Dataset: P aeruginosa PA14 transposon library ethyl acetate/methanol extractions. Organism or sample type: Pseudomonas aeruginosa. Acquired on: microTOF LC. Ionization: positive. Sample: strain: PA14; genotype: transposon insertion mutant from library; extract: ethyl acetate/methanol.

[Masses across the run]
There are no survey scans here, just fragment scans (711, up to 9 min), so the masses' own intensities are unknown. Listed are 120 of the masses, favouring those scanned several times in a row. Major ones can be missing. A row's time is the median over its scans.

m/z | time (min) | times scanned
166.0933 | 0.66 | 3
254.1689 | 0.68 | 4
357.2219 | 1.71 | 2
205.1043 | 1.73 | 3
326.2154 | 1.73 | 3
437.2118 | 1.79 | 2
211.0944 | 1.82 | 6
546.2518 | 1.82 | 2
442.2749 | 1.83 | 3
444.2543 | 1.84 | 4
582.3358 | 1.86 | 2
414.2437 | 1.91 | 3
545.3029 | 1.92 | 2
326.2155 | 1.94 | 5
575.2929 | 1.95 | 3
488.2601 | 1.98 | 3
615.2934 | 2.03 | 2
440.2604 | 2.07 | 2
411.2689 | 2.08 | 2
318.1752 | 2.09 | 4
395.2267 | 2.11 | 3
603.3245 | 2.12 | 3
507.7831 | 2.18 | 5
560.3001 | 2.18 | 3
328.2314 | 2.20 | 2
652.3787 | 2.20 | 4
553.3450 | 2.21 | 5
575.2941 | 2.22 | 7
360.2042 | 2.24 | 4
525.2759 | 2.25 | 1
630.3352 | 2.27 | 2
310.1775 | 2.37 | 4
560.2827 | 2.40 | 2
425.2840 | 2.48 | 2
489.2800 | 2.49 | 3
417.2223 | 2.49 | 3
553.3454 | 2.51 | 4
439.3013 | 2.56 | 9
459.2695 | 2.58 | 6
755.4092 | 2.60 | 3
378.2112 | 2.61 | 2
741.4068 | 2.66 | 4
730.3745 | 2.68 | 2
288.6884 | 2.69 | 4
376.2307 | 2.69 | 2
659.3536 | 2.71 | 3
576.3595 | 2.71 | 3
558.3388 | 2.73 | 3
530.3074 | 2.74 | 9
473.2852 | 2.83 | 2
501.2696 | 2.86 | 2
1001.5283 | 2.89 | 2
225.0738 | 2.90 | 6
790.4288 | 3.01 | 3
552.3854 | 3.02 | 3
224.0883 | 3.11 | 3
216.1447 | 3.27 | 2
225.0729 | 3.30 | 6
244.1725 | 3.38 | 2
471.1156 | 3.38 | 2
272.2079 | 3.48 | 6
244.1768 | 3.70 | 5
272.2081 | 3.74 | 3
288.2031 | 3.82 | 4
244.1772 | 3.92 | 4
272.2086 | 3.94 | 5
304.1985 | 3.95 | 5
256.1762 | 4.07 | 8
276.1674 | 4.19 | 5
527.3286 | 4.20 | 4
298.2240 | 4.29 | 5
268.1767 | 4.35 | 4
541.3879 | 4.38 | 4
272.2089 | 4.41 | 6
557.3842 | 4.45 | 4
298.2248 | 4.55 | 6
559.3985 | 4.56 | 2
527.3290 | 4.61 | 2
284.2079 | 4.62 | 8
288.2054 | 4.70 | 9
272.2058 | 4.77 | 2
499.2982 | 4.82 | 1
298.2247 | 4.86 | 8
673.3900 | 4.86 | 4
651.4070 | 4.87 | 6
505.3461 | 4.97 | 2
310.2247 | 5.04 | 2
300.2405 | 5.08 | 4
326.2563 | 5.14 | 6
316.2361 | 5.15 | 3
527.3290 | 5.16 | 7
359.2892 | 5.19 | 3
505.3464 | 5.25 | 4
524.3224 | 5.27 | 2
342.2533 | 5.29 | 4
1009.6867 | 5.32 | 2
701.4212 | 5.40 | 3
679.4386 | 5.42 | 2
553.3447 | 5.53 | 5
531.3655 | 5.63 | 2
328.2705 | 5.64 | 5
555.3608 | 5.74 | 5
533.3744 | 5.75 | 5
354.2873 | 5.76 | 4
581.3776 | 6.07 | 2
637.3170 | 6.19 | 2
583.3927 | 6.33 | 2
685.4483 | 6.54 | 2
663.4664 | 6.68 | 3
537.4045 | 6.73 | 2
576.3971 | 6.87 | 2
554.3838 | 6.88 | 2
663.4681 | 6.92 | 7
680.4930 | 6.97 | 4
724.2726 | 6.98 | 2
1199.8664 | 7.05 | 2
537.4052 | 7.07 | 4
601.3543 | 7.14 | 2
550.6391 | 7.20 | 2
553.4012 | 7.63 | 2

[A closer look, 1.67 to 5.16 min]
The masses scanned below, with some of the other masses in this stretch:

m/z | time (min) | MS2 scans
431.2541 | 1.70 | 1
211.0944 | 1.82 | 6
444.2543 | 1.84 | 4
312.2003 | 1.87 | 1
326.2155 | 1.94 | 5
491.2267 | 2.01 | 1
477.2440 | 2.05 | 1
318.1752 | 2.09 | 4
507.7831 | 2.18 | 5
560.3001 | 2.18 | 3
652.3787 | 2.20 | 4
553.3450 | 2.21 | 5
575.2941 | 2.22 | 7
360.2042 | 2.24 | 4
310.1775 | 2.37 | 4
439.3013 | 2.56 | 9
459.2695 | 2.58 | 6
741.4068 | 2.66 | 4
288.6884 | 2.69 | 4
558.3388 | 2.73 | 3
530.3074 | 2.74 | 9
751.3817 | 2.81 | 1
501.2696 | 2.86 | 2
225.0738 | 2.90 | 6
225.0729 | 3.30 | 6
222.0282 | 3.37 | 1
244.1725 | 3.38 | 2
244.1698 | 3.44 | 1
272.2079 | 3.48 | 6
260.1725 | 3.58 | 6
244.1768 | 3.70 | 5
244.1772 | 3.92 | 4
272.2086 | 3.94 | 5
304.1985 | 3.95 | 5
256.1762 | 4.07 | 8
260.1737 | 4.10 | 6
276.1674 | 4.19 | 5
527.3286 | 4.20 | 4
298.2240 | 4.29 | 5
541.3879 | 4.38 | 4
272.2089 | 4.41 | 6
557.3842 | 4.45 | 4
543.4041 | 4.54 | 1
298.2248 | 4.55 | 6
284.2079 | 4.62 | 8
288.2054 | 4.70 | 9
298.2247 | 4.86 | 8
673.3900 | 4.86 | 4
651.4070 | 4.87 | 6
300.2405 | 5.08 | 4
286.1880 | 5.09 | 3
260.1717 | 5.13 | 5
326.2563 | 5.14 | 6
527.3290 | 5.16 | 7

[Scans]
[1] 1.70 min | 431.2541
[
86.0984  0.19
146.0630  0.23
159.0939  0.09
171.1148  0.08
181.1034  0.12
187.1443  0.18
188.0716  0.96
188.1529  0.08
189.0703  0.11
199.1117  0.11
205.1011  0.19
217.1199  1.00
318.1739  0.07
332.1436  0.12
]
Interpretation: Tentative composition C24H35N2O5+. A better scan would help confirm this. Estimated probability 0.76.
Annotated peaks: 171.1148 = C13H15+ | 187.1443 = C9H19N2O2+ | 188.0716 = C11H10NO2+ | 189.0703 = C15H9+ | 199.1117 = C14H15O+ | 205.1011 = C16H13+

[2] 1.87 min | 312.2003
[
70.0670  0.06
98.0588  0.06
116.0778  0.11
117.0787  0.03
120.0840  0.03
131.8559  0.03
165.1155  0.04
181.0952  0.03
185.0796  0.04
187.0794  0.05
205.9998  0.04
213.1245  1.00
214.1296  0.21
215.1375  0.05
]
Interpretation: Tentative composition C20H26NO2+. A better scan would help confirm this. Some main peaks are unassigned, so the spectrum may be mixed.

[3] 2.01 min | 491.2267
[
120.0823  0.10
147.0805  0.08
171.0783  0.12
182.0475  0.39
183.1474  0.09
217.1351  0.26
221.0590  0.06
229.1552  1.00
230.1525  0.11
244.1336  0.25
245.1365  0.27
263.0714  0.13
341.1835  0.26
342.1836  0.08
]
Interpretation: Tentative composition C22H31N6O7+. Another ion of the same compound would help confirm this. Estimated probability 0.51.
Annotated peaks: 120.0823 = C8H10N+ | 147.0805 = C10H11O+ | 217.1351 = C13H17N2O+ | 229.1552 = C11H21N2O3+ | 244.1336 = C15H18NO2+ | 342.1836 = C19H24N3O3+ (C3H7N3O4 lost)

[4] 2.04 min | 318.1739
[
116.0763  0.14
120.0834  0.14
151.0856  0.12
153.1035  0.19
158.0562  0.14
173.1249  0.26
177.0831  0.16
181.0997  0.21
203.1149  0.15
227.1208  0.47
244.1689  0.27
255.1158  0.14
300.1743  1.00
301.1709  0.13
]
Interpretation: Tentative composition C18H24NO4+. A better scan would help confirm this. Some main peaks are unassigned, so the spectrum may be mixed.

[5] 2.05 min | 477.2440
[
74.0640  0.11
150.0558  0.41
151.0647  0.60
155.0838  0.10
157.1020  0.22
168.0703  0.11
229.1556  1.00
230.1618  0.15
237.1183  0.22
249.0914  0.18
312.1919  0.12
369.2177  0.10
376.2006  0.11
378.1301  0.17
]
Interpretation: Likely formula C20H36N4O7S ([M+H]+, ion C20H37N4O7S+). A better scan would help confirm this. Estimated probability 0.70.
Annotated peaks: 150.0558 = C8H8NO2+ | 155.0838 = C12H11+ | 157.1020 = C12H13+ | 168.0703 = C5H14NO3S+ | 229.1556 = C11H21N2O3+ | 378.1301 = C14H24N3O7S+ (C6H13N lost)

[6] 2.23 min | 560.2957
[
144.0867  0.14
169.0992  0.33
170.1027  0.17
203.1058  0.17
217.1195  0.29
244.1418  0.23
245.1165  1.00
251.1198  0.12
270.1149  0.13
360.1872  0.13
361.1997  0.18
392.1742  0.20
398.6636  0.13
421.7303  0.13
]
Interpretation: Likely formula C24H41N5O10 ([M+H]+, ion C24H42N5O10+). Estimated probability 0.82. Class: Polypeptides. A better scan would help confirm this.
Annotated peaks: 169.0992 = C13H13+ | 170.1027 = C6H12N5O+ | 203.1058 = C13H15O2+ | 217.1195 = C9H17N2O4+ | 245.1165 = C15H17O3+ | 251.1198 = C16H15N2O+ | 392.1742 = C14H26N5O8+ (C10H16O2 lost)
Chance of each structure for C24H41N5O10 [M+H]+: 0.10 CCC(C)C(NC(=O)C(CCC(=O)O)NC(=O)C(N)C(C)O)C(=O)N1CCCC1C(=O)NC(C(=O)O)C(C)O (in silico) | 0.06 CC(C)CC(NC(=O)C(CCC(=O)O)NC(=O)C(N)C(C)O)C(=O)N1CCCC1C(=O)NC(C(=O)O)C(C)O (in silico) | 0.84 something else

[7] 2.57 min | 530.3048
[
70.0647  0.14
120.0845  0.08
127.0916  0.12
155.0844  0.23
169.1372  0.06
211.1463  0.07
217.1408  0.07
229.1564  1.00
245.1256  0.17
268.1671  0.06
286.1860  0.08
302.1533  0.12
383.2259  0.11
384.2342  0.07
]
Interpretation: Tentatively CCC(C)C(NC(=O)C1CCCN1C(=O)CNC(=O)C1CCCN1C(=O)C(N)Cc1ccccc1)C(=O)O or a related isomer (C27H39N5O6, [M+H]+). Estimated probability 0.52. Class: Polypeptides. A better scan would help confirm this.
Annotated peaks: 70.0647 = C4H8N+ | 155.0844 = C12H11+ | 286.1860 = C12H24N5O3+ | 302.1533 = C16H20N3O3+ | 384.2342 = C20H34NO6+ (C7H6N4 lost)
Chance of each structure for C27H39N5O6 [M+H]+: 0.33 CCC(C)C(NC(=O)C1CCCN1C(=O)CNC(=O)C1CCCN1C(=O)C(N)Cc1ccccc1)C(=O)O | 0.07 CC(C)CC(NC(=O)C1CCCN1C(=O)CNC(=O)C1CCCN1C(=O)C(N)Cc1ccccc1)C(=O)O (in silico) | 0.03 CCC(C)C(NC(=O)C1CCCN1C(=O)C(Cc1ccccc1)NC(=O)C1CCCN1C(=O)CN)C(=O)O | 0.57 something else

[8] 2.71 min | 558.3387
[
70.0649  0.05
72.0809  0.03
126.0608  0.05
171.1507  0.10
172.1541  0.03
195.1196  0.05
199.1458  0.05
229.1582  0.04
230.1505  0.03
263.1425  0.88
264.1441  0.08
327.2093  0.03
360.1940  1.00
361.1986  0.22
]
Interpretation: Tentative composition C28H44N7O5+. Another ion of the same compound would help confirm this. Estimated probability 0.72.
Annotated peaks: 70.0649 = C4H8N+ | 171.1507 = C9H19N2O+ | 263.1425 = C19H19O+ | 360.1940 = C19H26N3O4+ (C9H18N4O lost)

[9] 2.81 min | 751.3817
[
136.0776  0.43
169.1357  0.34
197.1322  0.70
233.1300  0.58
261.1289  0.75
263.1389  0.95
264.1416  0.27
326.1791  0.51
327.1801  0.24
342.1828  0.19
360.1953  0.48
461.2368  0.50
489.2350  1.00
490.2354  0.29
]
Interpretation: Tentative composition C42H51N6O7+. Estimated probability 0.50.
Annotated peaks: 136.0776 = C8H10NO+ | 197.1322 = C15H17+ | 263.1389 = C14H19N2O3+

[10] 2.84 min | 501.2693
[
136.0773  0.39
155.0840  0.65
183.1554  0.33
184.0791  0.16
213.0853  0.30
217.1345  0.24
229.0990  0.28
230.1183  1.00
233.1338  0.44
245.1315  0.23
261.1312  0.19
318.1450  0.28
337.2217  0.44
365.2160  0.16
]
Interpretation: Tentative composition C21H37N6O8+. The call may need more than this one scan. Estimated probability 0.75.
Annotated peaks: 136.0773 = C8H10NO+ | 155.0840 = C12H11+ | 217.1345 = C13H17N2O+ | 230.1183 = C14H16NO2+

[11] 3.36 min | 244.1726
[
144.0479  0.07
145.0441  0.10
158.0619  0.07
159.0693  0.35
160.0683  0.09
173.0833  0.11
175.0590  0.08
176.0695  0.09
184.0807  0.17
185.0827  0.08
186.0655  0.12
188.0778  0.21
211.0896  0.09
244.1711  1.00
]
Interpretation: Tentative composition C16H22NO+. A better scan would help confirm this.

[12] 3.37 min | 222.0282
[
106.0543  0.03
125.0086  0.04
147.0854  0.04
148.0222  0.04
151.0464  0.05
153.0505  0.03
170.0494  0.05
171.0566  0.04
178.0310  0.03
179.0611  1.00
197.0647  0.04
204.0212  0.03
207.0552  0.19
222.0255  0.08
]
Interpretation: Reads as calcium adduct ion (CaC9H12NOS+). Estimated probability 0.74.

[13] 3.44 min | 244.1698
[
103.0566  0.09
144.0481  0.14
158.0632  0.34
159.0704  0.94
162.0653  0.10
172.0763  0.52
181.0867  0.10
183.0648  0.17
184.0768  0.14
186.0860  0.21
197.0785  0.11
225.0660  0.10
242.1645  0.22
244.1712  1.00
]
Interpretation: Likely formula C16H21NO ([M+H]+, ion C16H22NO+). Some main peaks are unassigned, so the spectrum may be mixed.

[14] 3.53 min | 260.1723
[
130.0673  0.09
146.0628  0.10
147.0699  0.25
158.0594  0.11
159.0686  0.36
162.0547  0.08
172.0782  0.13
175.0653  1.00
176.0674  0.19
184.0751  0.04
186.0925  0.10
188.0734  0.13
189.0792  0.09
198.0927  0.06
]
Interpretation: Reads as calcium adduct ion (CaC15H26N+). Estimated probability 0.82.

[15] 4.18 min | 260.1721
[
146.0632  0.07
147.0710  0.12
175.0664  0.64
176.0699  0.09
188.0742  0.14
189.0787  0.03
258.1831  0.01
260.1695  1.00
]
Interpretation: Reads as calcium adduct ion (CaC15H26N+). A better scan would help confirm this. Estimated probability 0.65.

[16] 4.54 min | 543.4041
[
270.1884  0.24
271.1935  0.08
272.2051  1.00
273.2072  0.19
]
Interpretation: Tentative composition C36H51N2O2+. Some main peaks are unassigned, so the spectrum may be mixed.

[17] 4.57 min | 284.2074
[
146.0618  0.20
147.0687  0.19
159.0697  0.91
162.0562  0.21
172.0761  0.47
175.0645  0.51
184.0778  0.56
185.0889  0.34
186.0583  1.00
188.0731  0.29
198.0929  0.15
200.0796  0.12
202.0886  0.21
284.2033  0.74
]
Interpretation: Reads as calcium adduct ion (CaC15H32O2+). A better scan would help confirm this. Estimated probability 0.65.

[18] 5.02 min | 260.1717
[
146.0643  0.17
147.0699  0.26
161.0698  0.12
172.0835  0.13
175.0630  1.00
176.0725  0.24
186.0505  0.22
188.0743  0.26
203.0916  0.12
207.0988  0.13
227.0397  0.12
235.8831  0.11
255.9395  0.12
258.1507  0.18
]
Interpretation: Reads as calcium adduct ion (CaC15H26N+). A better scan would help confirm this. Estimated probability 0.66.

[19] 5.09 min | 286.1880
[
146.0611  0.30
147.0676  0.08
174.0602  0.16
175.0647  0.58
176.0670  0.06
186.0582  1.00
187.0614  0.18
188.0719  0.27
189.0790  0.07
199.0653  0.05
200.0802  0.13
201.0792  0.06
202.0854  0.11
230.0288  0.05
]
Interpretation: Reads as calcium adduct ion (CaC17H28N+). A better scan would help confirm this. Estimated probability 0.62.

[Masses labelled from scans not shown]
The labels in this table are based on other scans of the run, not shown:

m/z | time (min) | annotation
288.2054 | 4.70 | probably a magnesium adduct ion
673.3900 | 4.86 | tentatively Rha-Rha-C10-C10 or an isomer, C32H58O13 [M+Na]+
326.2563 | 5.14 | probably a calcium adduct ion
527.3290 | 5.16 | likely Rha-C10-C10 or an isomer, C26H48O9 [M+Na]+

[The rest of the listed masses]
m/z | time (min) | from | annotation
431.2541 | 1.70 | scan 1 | tentatively C24H35N2O5+
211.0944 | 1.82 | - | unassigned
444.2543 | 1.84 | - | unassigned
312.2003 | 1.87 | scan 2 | tentatively C20H26NO2+ (the spectrum may be mixed)
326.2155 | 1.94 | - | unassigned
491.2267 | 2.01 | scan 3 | tentatively C22H31N6O7+
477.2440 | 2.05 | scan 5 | probably C20H36N4O7S [M+H]+
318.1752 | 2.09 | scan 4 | tentatively C18H24NO4+ (the spectrum may be mixed)
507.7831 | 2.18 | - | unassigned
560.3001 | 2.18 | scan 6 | probably C24H41N5O10 [M+H]+
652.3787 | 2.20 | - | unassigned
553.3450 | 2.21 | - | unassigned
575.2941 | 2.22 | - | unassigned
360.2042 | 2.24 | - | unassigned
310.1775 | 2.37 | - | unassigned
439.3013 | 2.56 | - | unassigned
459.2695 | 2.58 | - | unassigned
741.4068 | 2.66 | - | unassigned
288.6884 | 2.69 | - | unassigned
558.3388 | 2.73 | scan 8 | tentatively C28H44N7O5+
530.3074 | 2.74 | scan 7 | tentatively CCC(C)C(NC(=O)C1CCCN1C(=O)CNC(=O)C1CCCN1C(=O)C(N)Cc1ccccc1)C(=O)O or an isomer, C27H39N5O6 [M+H]+
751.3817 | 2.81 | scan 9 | tentatively C42H51N6O7+
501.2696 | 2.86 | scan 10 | tentatively C21H37N6O8+
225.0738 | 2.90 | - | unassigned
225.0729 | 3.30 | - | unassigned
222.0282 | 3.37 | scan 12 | probably a calcium adduct ion
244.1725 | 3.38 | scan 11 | tentatively C16H22NO+
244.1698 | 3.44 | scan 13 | probably C16H21NO [M+H]+ (the spectrum may be mixed)
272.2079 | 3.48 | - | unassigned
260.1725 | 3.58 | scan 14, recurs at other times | probably a calcium adduct ion (perhaps background, or a peak's tail)
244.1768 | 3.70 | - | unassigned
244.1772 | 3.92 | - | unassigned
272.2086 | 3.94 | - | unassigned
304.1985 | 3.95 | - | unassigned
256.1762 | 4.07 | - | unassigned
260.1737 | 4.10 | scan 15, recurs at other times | probably a calcium adduct ion (perhaps background, or a peak's tail)
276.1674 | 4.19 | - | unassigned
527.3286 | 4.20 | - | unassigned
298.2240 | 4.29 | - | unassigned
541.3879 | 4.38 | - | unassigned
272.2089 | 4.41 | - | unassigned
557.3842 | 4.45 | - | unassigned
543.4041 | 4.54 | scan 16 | tentatively C36H51N2O2+ (the spectrum may be mixed)
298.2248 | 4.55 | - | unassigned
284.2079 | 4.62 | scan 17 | probably a calcium adduct ion
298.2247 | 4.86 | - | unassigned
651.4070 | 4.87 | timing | probably [M+H]+ of the molecule that gives 673.3900 (tentatively Rha-Rha-C10-C10 or an isomer)
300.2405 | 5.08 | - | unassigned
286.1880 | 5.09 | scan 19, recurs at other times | probably a calcium adduct ion (perhaps background, or a peak's tail)
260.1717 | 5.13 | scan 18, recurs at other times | probably a calcium adduct ion (perhaps background, or a peak's tail)

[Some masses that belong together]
- At 4.86 min, 2 masses probably come from one molecule, tentatively Rha-Rha-C10-C10 or an isomer (C32H58O13): 673.3900 [M+Na]+ and 651.4070 [M+H]+.